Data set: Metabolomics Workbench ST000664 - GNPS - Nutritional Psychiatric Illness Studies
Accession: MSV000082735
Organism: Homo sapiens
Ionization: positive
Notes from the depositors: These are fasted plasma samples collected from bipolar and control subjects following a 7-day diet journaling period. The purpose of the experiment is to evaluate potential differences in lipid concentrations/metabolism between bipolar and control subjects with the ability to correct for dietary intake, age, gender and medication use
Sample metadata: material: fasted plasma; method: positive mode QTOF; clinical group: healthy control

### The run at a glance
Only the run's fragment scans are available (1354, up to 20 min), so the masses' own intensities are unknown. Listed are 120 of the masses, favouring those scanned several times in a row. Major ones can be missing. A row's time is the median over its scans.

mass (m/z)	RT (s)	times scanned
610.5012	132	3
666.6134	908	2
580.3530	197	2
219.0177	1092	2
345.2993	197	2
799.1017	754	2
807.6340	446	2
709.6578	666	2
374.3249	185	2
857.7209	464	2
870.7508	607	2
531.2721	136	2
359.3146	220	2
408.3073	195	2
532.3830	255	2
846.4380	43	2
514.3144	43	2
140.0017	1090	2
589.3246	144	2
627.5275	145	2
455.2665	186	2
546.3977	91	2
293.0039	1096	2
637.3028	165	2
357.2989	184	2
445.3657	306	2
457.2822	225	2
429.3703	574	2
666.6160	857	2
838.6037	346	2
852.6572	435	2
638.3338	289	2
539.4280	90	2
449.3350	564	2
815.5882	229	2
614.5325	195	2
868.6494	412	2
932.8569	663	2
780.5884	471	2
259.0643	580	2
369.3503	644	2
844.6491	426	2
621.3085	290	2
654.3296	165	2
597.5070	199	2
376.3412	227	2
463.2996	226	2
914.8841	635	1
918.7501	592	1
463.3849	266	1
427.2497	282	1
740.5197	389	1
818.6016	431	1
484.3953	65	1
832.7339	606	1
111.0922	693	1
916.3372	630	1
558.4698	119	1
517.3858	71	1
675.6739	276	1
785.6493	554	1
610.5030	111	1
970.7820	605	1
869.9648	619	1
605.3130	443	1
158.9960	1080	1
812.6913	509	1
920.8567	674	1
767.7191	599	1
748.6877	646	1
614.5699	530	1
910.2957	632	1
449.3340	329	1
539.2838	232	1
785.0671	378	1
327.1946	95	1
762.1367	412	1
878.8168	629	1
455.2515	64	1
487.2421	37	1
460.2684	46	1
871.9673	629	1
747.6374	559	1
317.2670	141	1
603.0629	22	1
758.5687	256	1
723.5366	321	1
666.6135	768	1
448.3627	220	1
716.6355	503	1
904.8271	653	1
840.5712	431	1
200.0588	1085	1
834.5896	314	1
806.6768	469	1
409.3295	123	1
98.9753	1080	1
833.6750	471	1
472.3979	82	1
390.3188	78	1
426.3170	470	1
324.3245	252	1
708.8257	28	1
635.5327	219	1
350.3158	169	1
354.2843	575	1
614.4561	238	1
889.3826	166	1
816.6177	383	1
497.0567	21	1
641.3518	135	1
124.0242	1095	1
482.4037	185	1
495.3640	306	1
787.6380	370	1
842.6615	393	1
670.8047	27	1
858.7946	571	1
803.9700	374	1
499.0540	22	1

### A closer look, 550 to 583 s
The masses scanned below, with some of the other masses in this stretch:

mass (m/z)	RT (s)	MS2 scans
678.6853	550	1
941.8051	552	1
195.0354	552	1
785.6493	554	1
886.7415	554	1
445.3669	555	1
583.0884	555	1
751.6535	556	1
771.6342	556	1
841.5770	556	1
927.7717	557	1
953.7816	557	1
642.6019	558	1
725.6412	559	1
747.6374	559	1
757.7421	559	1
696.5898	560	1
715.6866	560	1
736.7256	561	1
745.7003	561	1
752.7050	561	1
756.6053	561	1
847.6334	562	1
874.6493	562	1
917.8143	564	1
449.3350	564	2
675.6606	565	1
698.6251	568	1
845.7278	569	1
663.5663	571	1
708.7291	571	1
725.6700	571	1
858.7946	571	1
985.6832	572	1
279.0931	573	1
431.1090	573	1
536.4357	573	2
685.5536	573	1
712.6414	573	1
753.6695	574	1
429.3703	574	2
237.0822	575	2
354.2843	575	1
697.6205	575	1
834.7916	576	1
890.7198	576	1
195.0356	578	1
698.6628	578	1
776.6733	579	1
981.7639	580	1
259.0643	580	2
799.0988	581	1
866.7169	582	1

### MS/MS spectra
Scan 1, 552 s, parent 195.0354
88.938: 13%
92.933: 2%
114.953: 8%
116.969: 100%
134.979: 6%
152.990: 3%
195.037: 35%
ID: Likely inorganic or metal-containing ion.

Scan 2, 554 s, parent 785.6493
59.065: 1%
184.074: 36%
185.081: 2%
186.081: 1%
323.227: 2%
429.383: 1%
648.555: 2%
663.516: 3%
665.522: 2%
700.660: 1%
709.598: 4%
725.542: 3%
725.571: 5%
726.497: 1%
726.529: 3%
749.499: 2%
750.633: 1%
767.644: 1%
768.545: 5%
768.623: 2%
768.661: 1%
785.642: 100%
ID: sphingomyelin; SM 40:2;O2; C45H89N2O6P; [M+H]+. Only the total of carbons and double bonds is known.
Annotated peaks: 768.623 C45H87NO6P+ (NH3 lost); 725.571 C42H80NO6P+•; 709.598 C42H82N2O4P+ (C3H8O2 lost); 184.074 C5H15NO4P+

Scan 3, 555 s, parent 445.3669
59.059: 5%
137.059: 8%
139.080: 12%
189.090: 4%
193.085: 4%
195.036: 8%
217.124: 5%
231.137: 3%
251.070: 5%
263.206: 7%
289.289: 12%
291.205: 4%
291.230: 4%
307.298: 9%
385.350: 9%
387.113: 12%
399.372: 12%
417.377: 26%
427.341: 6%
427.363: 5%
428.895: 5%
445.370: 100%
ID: Ion formula probably C29H49O3+.

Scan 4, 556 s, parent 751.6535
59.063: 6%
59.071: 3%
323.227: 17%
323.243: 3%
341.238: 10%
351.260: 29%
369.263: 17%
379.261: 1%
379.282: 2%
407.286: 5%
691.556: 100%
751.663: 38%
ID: Ion formula probably C45H87N2O6+. Another ion of the same compound would help confirm this.

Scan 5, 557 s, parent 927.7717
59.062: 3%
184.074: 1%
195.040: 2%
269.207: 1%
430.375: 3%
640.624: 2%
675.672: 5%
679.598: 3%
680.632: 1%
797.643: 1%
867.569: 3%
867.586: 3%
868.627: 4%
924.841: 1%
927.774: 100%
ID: The ion is C57H103N2O7+. Another ion of the same compound would help confirm this.
Annotated peaks: 927.774 C57H103N2O7+ precursor; 797.643 C49H85N2O6+ (C8H18O lost); 680.632 C46H82NO2+; 675.672 C44H87N2O2+; 640.624 C40H82NO4+; 195.040 C8H7N2O4+

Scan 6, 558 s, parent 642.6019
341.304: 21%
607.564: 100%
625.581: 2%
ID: Ion formula probably C39H80NO5+.
Annotated peaks: 607.564 C39H75O4+ (H2O + NH3 lost); 341.304 C21H41O3+

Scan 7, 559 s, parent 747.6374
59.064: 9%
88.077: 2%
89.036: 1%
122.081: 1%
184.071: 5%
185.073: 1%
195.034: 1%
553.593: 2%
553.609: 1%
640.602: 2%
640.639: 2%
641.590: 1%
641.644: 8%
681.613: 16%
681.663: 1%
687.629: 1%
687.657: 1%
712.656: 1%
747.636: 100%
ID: Ion formula probably C42H88N2O6P+.

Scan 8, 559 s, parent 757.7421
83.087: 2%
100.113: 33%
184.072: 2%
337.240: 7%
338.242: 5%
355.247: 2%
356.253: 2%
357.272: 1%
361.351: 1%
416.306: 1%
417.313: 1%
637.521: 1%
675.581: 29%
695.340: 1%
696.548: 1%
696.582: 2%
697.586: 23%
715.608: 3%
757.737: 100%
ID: Small ions: 100.113 C6H14N+, 83.087 C6H11+.

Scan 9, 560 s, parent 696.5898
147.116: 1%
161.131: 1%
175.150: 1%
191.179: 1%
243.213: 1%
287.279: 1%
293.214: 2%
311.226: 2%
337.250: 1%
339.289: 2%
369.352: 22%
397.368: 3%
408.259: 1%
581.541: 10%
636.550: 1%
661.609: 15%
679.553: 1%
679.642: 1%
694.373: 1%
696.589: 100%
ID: Ion formula probably C45H78NO4+.
Annotated peaks: 696.589 C45H78NO4+ precursor; 397.368 C25H49O3+; 369.352 C27H45+; 339.289 C21H39O3+; 191.179 C14H23+

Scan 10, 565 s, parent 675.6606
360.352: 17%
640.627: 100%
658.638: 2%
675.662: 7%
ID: Ion formula probably C45H87O3+. Another ion of the same compound would help confirm this.

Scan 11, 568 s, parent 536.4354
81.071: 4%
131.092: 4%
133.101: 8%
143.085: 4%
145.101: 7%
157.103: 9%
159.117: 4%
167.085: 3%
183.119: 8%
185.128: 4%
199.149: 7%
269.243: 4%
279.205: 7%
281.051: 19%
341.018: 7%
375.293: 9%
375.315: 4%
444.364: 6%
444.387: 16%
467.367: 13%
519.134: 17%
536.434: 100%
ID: Small ions: 159.117 C12H15+, 145.101 C11H13+, 133.101 C10H13+, 81.071 C6H9+.

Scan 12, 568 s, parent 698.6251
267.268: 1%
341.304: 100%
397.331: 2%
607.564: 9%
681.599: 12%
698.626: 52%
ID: The ion is C42H84NO6+.
Annotated peaks: 698.626 C42H84NO6+ precursor; 681.599 C42H81O6+ (NH3 lost); 607.564 C39H75O4+ (C3H9NO2 lost); 341.304 C21H41O3+

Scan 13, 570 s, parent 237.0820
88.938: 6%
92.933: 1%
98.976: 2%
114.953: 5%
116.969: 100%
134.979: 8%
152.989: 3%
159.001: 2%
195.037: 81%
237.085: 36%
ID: Likely inorganic or metal-containing ion.

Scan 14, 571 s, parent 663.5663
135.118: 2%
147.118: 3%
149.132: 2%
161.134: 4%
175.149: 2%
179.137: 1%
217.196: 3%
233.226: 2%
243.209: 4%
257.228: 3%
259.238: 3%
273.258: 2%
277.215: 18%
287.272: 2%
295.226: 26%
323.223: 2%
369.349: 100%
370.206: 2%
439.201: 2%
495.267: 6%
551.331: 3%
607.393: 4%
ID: The ion is C45H75O3+. Another ion of the same compound would help confirm this.

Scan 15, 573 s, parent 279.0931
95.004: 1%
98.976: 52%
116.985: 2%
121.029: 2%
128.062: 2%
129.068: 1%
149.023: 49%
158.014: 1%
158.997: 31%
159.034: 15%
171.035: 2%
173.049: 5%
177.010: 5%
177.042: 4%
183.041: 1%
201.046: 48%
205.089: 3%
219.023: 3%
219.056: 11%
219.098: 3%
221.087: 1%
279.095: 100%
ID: The ion is C18H16OP+. Much of the strong signal is not assigned to this ion.

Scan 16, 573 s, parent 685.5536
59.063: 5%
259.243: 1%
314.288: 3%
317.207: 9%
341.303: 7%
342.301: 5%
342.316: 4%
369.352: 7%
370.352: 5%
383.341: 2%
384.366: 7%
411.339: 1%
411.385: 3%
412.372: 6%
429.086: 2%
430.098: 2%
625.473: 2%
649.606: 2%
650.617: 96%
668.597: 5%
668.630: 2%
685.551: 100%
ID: Ion formula probably C45H74NaO3+. Another ion of the same compound would help confirm this.

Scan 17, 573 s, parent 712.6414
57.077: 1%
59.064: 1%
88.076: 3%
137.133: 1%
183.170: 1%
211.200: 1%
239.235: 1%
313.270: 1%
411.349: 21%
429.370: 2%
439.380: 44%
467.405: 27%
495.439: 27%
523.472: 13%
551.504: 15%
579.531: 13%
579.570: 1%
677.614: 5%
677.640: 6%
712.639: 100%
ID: Lipid: TG 40:0 (C43H82O6, [M+NH4]+).
Annotated peaks: 712.639 C43H86NO6+ precursor; 579.531 C37H71O4+ (C6H15NO2 lost); 551.504 C35H67O4+ (C8H19NO2 lost); 523.472 C33H63O4+ (C10H23NO2 lost); 495.439 C31H59O4+; 439.380 C27H51O4+; 411.349 C25H47O4+; 88.076 C4H10NO+

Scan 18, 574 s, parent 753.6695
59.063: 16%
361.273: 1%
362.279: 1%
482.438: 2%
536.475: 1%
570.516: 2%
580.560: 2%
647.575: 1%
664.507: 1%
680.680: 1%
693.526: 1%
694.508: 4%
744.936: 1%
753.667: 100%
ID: The ion is C45H89N2O6+. Another ion of the same compound would help confirm this.

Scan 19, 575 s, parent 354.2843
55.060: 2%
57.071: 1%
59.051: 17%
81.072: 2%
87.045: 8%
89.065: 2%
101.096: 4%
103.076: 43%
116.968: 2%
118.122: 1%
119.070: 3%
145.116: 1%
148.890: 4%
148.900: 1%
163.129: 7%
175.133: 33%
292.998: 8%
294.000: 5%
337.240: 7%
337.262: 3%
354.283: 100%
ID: C17H40NO6+; most likely C17H36O6 as [M+NH4]+. No structure assigned.
Candidates for C17H36O6 [M+NH4]+, with the chance of each: CCCCOCCOCCOCOCCOCCOCCCC (0.36); not listed (0.64)
Annotated peaks: 354.283 C17H40NO6+ precursor; 175.133 C9H19O3+; 119.070 C5H11O3+; 103.076 C5H11O2+; 101.096 C6H13O+; 87.045 C4H7O2+

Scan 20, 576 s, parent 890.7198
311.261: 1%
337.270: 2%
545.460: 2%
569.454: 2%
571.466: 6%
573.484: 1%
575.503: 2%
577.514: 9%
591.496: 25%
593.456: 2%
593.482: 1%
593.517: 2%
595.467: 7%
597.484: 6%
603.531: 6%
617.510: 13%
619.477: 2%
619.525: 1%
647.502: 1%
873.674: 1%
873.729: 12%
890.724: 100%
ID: triacylglycerol; TG 54:9; C57H92O6; [M+NH4]+.
Annotated peaks: 890.724 C57H96NO6+ precursor; 617.510 C39H69O5+; 603.531 C39H71O4+; 597.484 C39H65O4+; 593.456 C39H61O4+; 591.496 C37H67O5+; 575.503 C37H67O4+; 569.454 C37H61O4+

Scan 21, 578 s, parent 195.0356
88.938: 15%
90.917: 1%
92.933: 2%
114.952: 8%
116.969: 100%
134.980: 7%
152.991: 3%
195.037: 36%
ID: Likely inorganic or metal-containing ion.

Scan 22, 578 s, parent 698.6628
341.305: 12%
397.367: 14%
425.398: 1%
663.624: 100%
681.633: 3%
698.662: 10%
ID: Ion formula probably C43H88NO5+.
Annotated peaks: 698.662 C43H88NO5+ precursor; 663.624 C43H83O4+ (H2O + NH3 lost); 397.367 C25H49O3+; 341.305 C21H41O3+

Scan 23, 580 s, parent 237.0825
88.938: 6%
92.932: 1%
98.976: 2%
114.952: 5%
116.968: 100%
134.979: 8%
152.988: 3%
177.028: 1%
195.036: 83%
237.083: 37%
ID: Likely inorganic or metal-containing ion.

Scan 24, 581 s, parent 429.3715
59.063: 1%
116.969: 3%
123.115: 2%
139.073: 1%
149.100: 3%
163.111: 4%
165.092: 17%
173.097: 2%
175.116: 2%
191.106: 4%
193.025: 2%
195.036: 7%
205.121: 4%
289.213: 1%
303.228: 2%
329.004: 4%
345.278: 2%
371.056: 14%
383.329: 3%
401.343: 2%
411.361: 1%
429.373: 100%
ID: C29H49O2+; most likely C29H48O2 as [M+H]+. No structure assigned. This scan alone may not settle the call.
Candidates for C29H48O2 [M+H]+, with the chance of each: Cc1c(C)c2c(c(C)c1O)CCC(C)(C=CCC(C)CCCC(C)CCCC(C)C)O2 (0.23); C=C(C)C(CCC(C)CCCC(C)C)CCC1(C)CCc2c(C)c(O)c(C)c(C)c2O1 (0.03); not listed (0.74)
Annotated peaks: 429.373 C29H49O2+ precursor; 411.361 C29H47O+ (H2O lost); 401.343 C27H45O2+ (C2H4 lost); 383.329 C27H43O+ (C2H6O lost); 345.278 C23H37O2+ (C6H12 lost); 205.121 C13H17O2+; 191.106 C12H15O2+; 173.097 C12H13O+; 165.092 C10H13O2+; 163.111 C11H15O+

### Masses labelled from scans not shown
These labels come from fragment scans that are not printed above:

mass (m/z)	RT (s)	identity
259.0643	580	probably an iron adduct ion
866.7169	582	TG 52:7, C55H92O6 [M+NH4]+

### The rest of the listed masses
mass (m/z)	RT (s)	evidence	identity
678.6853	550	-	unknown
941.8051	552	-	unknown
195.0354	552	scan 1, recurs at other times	probably an inorganic or metal-containing ion (perhaps background, or a peak's tail)
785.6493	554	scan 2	SM 40:2;O2, C45H89N2O6P [M+H]+
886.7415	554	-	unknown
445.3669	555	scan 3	tentatively C29H49O3+
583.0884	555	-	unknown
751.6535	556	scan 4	tentatively C45H87N2O6+
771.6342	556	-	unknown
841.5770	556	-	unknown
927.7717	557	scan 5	probably C57H103N2O7+
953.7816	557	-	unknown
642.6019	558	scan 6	tentatively C39H80NO5+
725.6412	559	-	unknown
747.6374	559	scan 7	tentatively C42H88N2O6P+
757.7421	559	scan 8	unknown
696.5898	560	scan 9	tentatively C45H78NO4+
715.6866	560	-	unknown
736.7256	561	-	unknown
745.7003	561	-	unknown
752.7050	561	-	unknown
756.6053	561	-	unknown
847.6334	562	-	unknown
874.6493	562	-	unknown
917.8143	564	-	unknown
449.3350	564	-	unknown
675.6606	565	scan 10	tentatively C45H87O3+
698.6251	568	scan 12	C42H84NO6+
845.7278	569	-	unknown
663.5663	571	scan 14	probably C45H75O3+
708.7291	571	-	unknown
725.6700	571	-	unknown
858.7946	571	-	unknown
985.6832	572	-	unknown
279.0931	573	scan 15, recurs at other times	probably C18H16OP+ (the spectrum may be mixed) (perhaps background, or a peak's tail)
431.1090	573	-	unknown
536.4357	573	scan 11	unknown
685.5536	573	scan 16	tentatively C45H74NaO3+
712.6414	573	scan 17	TG 40:0, C43H82O6 [M+NH4]+
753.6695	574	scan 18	probably C45H89N2O6+
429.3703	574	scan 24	probably C29H48O2 [M+H]+
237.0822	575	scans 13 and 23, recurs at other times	probably an inorganic or metal-containing ion (perhaps background, or a peak's tail)
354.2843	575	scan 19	probably C17H36O6 [M+NH4]+
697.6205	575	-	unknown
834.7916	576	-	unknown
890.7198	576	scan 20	TG 54:9, C57H92O6 [M+NH4]+
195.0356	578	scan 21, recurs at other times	probably an inorganic or metal-containing ion (perhaps background, or a peak's tail)
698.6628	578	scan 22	tentatively C43H88NO5+
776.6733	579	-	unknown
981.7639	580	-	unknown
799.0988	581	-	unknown